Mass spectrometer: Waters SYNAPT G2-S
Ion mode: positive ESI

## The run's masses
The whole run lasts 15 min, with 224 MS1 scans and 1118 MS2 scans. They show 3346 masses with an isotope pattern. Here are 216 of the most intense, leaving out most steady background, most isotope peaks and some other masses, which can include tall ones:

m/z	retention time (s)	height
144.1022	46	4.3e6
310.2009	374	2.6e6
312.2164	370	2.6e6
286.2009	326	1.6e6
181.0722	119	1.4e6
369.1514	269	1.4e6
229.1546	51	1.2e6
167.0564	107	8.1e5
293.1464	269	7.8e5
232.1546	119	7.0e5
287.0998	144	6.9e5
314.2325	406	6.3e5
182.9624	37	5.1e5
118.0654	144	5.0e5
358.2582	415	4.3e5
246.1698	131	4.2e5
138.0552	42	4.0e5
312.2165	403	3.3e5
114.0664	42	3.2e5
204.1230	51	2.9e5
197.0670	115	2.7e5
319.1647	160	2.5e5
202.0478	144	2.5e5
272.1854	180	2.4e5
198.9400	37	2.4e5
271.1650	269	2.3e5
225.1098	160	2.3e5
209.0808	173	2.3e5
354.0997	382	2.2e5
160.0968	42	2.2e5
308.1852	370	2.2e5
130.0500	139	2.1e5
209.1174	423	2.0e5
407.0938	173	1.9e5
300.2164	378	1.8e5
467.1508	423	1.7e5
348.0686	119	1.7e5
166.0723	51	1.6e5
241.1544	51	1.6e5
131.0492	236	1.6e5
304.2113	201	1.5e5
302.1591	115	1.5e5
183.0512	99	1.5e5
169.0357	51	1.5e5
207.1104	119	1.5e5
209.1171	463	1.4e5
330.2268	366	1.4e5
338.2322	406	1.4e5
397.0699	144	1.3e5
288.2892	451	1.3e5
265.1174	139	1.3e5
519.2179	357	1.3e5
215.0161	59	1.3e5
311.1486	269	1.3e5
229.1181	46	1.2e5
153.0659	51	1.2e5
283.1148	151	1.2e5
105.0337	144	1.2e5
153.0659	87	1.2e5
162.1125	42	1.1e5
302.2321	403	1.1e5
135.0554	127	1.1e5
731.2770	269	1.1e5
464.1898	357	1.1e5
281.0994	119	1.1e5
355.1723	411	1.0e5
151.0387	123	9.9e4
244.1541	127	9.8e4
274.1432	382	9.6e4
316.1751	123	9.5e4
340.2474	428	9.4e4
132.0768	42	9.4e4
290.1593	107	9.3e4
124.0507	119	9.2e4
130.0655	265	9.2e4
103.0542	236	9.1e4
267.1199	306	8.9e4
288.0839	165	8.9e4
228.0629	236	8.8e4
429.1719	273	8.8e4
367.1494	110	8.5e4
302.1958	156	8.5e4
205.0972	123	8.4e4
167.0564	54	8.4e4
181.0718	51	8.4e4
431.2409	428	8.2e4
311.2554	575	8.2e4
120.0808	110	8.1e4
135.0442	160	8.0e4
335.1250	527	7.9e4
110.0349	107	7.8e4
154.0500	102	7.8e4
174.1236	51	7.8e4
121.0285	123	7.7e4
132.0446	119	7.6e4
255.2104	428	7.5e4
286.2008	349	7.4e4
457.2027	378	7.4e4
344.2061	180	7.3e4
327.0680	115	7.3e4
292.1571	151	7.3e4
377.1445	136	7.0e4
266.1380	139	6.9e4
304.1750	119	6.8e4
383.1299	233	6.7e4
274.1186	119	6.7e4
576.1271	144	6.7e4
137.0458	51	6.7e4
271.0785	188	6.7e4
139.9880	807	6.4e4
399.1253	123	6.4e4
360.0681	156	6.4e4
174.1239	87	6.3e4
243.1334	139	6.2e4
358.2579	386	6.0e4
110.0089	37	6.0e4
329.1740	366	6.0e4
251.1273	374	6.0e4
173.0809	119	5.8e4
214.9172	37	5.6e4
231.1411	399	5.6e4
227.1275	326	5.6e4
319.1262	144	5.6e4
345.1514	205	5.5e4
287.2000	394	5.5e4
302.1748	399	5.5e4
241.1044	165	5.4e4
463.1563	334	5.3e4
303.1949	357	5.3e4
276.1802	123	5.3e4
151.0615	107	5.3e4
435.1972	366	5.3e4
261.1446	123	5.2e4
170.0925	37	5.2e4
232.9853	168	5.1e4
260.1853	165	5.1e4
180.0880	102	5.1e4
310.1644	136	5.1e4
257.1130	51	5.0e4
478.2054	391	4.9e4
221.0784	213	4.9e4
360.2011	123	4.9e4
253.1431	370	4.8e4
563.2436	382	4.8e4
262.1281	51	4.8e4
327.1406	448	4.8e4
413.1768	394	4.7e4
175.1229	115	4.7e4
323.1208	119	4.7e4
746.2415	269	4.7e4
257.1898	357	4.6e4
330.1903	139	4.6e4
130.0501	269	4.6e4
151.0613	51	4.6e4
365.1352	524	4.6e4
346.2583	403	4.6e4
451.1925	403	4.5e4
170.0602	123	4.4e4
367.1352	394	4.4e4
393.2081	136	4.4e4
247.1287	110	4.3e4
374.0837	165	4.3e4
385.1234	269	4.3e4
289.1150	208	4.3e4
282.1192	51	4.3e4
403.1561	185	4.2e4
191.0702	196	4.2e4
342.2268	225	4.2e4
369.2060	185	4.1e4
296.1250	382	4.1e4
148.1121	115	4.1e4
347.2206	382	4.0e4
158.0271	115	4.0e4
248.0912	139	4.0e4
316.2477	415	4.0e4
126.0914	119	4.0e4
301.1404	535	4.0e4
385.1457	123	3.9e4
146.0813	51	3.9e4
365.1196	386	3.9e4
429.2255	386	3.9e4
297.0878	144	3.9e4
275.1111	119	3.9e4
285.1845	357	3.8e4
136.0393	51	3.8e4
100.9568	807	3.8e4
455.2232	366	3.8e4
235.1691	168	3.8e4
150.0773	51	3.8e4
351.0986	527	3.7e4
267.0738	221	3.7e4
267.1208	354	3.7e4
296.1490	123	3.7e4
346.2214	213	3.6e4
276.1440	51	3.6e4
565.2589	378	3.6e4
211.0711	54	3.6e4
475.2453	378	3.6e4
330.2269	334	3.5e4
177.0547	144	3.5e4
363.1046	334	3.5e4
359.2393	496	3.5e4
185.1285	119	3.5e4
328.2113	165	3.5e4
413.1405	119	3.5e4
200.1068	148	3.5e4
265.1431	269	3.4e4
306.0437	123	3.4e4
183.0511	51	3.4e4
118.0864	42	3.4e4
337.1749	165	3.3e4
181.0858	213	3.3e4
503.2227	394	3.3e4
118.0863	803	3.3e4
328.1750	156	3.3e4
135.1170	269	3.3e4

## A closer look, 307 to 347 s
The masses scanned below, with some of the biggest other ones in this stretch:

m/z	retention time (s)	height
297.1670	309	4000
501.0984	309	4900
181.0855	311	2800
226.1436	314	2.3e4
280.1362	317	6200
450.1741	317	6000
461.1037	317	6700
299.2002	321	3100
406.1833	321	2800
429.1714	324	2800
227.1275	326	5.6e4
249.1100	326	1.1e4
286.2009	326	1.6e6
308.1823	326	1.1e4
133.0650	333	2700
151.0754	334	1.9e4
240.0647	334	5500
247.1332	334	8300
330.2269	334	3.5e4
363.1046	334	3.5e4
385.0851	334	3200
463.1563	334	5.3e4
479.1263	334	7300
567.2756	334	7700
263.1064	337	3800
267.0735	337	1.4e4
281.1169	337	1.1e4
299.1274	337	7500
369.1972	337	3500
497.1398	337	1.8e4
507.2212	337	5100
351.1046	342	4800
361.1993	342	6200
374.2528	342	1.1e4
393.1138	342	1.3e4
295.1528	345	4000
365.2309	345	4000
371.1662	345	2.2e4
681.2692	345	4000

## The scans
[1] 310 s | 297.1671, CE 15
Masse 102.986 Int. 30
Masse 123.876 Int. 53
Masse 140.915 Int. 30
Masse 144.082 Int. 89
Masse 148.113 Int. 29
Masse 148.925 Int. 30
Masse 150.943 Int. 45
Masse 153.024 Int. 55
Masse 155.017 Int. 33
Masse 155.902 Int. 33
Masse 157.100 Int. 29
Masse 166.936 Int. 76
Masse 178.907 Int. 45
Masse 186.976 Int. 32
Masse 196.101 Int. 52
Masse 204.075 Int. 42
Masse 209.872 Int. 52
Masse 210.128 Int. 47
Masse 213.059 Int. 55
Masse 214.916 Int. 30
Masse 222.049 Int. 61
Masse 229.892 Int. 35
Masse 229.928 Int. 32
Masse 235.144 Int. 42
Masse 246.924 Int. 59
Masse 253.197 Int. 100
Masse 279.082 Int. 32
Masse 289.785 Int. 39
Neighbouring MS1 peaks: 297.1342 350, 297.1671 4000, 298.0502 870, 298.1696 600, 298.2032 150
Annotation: Small ions: 144.082 C10H10N+.

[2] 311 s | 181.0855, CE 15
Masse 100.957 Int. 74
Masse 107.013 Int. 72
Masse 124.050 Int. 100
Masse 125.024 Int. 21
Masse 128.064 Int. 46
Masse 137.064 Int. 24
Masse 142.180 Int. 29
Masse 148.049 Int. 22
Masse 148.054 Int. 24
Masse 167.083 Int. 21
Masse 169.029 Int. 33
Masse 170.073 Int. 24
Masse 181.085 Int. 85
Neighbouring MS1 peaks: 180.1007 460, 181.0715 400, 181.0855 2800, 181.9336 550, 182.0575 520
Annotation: Tentative composition C10H13O3+. Much of the strong signal is not assigned to this ion.

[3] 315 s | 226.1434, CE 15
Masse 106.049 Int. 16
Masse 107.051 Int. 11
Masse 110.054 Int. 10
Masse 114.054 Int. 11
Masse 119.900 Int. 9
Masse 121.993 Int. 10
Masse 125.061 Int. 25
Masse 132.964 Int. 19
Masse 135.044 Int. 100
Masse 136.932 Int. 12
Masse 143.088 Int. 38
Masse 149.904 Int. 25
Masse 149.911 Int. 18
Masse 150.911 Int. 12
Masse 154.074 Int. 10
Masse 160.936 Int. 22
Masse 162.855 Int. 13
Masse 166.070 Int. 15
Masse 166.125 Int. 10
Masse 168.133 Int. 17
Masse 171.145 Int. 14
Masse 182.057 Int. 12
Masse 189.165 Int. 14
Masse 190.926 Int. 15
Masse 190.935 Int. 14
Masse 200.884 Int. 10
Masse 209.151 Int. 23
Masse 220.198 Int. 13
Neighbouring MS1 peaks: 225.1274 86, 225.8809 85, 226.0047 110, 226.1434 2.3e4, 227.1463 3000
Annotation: Tentative composition C12H20NO3+. Much of the strong signal is not assigned to this ion.

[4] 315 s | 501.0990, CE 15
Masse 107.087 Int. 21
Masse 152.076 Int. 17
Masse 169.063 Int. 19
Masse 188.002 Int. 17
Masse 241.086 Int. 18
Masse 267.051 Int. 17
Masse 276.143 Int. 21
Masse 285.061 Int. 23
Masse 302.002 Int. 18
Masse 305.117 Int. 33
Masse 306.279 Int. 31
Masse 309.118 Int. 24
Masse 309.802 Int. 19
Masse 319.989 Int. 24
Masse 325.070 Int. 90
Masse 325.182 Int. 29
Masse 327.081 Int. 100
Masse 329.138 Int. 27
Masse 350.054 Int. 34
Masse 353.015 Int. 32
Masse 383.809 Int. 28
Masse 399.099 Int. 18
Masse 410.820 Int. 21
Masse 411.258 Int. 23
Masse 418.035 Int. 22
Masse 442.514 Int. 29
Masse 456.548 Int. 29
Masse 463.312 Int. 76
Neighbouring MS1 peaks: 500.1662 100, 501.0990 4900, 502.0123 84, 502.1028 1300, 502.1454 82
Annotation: Ion formula C22H22NaO12+; adduct and structure open. A better scan would help confirm this. Much of the strong signal is not assigned to this ion.

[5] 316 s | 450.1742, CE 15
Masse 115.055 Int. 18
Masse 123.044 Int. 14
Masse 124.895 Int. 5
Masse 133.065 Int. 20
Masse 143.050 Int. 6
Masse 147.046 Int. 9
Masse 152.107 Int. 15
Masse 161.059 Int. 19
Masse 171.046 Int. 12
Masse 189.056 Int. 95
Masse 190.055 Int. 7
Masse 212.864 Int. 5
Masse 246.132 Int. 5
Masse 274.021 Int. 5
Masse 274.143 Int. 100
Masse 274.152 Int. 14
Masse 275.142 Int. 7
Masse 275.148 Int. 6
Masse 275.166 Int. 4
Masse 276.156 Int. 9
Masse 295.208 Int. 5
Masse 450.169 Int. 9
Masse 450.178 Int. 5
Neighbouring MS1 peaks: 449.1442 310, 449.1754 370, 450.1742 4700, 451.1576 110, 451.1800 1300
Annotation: Likely formula C22H27NO9 ([M+H]+, ion C22H28NO9+). (p = 0.95).
Candidates for C22H27NO9 [M+H]+, with the chance of each: O=C(O)C1OC(Oc2cc(C=CC=CC(=O)N3CCCCC3)ccc2O)C(O)C(O)C1O, p=17%; O=C(O)C1OC(Oc2ccc(C=CC=CC(=O)N3CCCCC3)cc2O)C(O)C(O)C1O (in silico), p=6%; something else, p=77%
Peak formulas, by exact mass: 115.055: C9H7+; 123.044: C7H7O2+; 133.065: C9H9O+; 143.050: C10H7O+; 152.107: C9H14NO+; 161.059: C10H9O2+; 189.056: C11H9O3+; 246.132: C11H20NO5+; 274.021: C9H8NO9+; 274.143: C16H20NO3+; 275.142: C20H19O+; 275.166: C17H23O3+; 450.178: precursor

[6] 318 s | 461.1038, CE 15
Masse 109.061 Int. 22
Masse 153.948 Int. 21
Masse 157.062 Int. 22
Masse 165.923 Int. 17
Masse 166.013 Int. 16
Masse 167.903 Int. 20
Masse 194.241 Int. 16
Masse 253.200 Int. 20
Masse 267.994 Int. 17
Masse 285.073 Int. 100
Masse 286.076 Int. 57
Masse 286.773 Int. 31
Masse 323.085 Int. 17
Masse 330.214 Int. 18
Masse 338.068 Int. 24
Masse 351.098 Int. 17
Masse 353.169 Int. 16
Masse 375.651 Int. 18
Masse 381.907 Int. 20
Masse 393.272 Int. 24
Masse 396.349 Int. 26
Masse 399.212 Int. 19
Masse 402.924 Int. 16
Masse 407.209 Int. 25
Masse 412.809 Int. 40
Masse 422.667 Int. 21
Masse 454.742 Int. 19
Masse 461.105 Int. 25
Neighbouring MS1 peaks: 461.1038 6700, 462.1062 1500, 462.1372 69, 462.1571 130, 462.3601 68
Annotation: Tentative composition C22H21O11+. A better scan would help confirm this. Much of the strong signal is not assigned to this ion.

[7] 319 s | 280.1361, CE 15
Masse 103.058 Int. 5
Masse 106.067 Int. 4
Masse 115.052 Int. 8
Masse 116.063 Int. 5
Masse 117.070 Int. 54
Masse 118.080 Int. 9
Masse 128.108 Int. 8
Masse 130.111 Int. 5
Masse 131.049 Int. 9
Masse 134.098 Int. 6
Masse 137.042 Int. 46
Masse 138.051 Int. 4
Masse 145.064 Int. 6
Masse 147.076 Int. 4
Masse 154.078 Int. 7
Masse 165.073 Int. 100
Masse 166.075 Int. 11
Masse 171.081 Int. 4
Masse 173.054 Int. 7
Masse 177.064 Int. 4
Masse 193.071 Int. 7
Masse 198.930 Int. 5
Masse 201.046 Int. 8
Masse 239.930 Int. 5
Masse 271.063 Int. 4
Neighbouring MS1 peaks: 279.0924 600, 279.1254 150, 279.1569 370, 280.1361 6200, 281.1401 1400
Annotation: Ion formula C15H22NO2S+; adduct and structure open. (p = 0.97).
Peak formulas, by exact mass: 103.058: C5H11S+; 117.070: C9H9+; 128.108: C7H14NO+; 131.049: C9H7O+; 137.042: C8H9S+; 145.064: C10H9O+; 165.073: C10H13S+; 171.081: C12H11O+

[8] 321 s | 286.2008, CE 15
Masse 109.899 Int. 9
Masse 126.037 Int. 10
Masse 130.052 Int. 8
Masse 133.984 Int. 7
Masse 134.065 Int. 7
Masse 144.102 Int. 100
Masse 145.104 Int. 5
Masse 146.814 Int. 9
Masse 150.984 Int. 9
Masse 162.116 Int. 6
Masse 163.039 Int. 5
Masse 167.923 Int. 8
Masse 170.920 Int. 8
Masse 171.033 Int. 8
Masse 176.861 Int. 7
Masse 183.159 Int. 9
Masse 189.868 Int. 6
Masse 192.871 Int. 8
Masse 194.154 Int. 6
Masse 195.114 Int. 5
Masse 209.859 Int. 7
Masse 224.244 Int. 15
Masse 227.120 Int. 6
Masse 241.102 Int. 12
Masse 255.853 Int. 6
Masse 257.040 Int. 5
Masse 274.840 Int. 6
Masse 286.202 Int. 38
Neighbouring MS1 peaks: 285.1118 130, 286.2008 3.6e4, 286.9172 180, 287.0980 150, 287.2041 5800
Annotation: Tentative composition C15H28NO4+. (p = 0.63).
Peak formulas, by exact mass: 144.102: C7H14NO2+; 194.154: C12H20NO+; 286.202: precursor

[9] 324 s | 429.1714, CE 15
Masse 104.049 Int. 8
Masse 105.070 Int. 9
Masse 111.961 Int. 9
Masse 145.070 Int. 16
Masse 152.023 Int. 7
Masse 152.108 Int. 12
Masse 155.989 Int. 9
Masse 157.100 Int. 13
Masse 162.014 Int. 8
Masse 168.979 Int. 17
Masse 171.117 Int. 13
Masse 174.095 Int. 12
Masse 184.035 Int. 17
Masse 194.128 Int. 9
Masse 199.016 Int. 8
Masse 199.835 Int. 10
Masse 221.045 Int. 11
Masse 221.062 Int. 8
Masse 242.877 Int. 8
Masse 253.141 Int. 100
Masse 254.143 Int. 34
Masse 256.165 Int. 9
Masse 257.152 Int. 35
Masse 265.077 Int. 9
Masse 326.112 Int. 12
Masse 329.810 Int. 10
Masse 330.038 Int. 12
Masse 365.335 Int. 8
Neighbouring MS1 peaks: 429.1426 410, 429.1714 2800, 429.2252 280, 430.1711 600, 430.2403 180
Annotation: Losses from the precursor: C6H8O6 to 253.141. Small ions: 171.117 C13H15+, 152.108 C9H14NO+, 105.070 C8H9+.

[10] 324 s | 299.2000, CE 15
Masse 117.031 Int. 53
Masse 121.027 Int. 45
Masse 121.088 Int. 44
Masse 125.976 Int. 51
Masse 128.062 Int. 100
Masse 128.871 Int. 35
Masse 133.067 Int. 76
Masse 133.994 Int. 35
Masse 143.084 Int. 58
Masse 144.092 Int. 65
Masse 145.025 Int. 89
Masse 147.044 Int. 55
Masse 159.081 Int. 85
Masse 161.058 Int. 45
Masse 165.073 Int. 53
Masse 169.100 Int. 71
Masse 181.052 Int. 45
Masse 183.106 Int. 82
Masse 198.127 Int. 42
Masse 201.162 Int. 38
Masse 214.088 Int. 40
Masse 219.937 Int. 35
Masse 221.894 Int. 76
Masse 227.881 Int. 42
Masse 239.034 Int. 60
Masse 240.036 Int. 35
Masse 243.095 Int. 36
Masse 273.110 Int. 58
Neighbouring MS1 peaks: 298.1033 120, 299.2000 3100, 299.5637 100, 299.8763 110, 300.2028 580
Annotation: Tentative composition C20H27O2+. A better scan would help confirm this. Much of the strong signal is not assigned to this ion.

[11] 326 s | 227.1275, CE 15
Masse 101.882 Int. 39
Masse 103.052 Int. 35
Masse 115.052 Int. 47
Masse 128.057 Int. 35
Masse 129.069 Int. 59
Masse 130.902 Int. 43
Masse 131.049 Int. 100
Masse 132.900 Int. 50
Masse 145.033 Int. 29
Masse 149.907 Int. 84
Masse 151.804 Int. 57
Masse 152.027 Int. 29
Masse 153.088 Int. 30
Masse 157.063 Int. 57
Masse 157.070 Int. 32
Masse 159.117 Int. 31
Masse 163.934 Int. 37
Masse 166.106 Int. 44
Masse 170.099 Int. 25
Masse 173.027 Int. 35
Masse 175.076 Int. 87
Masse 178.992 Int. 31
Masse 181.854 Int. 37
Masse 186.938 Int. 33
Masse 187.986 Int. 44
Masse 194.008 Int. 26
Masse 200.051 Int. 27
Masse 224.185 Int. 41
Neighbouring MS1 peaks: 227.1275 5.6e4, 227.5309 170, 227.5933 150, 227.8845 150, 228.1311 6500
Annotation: Tentative composition C12H19O4+. Much of the strong signal is not assigned to this ion.

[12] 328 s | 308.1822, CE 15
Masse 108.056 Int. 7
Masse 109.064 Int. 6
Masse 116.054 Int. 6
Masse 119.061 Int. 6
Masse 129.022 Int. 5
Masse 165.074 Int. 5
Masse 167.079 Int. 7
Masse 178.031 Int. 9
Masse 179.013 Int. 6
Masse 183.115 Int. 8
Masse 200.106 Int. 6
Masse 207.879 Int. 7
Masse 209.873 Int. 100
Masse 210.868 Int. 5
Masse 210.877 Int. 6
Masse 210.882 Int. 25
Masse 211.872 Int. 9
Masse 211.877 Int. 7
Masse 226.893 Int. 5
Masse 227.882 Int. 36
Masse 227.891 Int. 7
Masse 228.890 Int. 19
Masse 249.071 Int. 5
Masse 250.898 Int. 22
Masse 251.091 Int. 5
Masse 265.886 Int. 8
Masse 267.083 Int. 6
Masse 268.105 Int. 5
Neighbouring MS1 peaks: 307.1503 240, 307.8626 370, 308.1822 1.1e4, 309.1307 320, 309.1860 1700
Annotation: Tentative composition C15H27NNaO4+. Another ion of the same compound would help confirm this. Much of the strong signal is not assigned to this ion.

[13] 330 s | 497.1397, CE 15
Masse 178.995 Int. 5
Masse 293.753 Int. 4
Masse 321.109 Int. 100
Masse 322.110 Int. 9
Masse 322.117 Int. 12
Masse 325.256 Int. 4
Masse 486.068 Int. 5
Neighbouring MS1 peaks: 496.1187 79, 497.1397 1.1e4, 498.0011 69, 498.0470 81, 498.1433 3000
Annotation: Tentative composition C24H26NaO10+. A better scan would help confirm this. (p = 0.77).
Peak formulas, by exact mass: 178.995: C6H4NaO5+; 321.109: C18H18NaO4+

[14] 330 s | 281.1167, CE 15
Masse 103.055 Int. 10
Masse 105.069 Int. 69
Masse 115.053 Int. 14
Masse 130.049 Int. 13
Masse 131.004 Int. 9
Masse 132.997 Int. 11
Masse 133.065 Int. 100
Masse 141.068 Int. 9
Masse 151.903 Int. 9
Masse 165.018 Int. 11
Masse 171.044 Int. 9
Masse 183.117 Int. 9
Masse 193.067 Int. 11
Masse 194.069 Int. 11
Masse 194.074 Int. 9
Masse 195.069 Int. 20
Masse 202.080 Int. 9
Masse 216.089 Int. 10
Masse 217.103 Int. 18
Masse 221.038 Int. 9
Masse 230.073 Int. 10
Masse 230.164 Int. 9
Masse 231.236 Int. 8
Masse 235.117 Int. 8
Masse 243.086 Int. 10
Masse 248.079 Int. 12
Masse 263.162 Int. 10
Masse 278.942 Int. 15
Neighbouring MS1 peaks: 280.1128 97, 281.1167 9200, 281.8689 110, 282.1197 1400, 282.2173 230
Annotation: Tentative composition C18H17O3+. (p = 0.78).
Peak formulas, by exact mass: 103.055: C8H7+; 105.069: C8H9+; 115.053: C9H7+; 133.065: C9H9O+; 171.044: C11H7O2+; 183.117: C14H15+; 217.103: C17H13+

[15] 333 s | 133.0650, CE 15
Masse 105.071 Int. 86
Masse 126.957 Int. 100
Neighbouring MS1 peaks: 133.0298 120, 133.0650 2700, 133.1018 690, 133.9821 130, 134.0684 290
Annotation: Ion formula C9H9O+; adduct and structure open. Possibly formed in the source. Much of the strong signal is not assigned to this ion.

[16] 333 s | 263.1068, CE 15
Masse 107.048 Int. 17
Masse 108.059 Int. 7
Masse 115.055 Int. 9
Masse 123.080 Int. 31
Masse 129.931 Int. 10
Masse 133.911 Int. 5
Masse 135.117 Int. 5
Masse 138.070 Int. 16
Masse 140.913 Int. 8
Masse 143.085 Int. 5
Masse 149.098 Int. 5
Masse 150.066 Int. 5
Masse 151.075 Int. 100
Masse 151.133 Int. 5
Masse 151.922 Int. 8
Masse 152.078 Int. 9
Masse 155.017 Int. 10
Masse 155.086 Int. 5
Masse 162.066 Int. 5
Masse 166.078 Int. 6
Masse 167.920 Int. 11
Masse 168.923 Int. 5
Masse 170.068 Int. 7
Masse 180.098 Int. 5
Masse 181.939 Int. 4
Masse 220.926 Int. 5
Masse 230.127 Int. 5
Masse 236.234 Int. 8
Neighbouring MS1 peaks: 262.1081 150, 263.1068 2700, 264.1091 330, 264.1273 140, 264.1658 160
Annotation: Tentative composition C18H15O2+. Another ion of the same compound would help confirm this.

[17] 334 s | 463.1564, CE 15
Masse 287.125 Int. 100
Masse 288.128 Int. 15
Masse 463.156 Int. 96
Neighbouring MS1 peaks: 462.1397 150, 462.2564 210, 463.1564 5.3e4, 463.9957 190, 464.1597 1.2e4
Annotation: Tentative composition C21H28NaO10+. A better scan would help confirm this. (p = 0.79).
Peak formulas, by exact mass: 287.125: C15H20NaO4+; 463.156: precursor

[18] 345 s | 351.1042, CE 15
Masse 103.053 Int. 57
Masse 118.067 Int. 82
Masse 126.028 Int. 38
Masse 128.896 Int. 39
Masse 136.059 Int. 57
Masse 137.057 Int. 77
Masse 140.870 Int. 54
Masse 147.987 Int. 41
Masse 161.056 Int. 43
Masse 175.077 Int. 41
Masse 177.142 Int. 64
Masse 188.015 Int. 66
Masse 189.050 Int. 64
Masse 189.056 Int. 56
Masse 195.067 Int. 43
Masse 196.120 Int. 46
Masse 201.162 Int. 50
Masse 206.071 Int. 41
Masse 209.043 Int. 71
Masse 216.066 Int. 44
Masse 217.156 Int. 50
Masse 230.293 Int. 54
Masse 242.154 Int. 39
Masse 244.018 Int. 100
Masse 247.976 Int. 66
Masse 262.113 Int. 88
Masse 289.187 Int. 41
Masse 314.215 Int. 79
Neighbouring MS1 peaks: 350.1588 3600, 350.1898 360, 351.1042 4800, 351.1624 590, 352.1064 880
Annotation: Losses from the precursor: C6H10O5 to 189.050.

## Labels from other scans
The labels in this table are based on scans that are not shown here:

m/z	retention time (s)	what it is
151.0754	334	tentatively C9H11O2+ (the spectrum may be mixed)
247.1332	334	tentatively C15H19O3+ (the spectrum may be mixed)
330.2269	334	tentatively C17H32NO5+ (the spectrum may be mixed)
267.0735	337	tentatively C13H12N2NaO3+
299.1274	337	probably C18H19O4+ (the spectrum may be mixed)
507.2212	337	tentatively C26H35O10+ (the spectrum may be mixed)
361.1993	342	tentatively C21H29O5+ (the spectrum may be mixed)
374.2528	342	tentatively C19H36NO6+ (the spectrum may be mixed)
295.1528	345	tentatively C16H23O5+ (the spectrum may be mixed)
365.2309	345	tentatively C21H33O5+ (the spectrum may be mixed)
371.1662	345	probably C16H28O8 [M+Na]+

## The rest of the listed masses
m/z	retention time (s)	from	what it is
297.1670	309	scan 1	no label
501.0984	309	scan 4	probably C22H22NaO12+ (the spectrum may be mixed)
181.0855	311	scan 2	tentatively C10H13O3+ (the spectrum may be mixed)
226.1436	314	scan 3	tentatively C12H20NO3+ (the spectrum may be mixed)
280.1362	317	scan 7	C15H22NO2S+
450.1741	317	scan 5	probably C22H27NO9 [M+H]+
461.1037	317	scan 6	tentatively C22H21O11+ (the spectrum may be mixed)
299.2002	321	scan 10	tentatively C20H27O2+ (the spectrum may be mixed)
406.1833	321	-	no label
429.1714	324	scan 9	no label
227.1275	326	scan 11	tentatively C12H19O4+ (the spectrum may be mixed)
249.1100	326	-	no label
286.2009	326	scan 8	tentatively C15H28NO4+
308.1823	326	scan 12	tentatively C15H27NNaO4+ (the spectrum may be mixed)
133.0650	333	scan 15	probably C9H9O+ (the spectrum may be mixed)
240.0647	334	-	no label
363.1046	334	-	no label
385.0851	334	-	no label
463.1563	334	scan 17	tentatively C21H28NaO10+
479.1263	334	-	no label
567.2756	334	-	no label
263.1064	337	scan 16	tentatively C18H15O2+
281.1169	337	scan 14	tentatively C18H17O3+
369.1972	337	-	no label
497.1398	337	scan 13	tentatively C24H26NaO10+
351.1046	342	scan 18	no label
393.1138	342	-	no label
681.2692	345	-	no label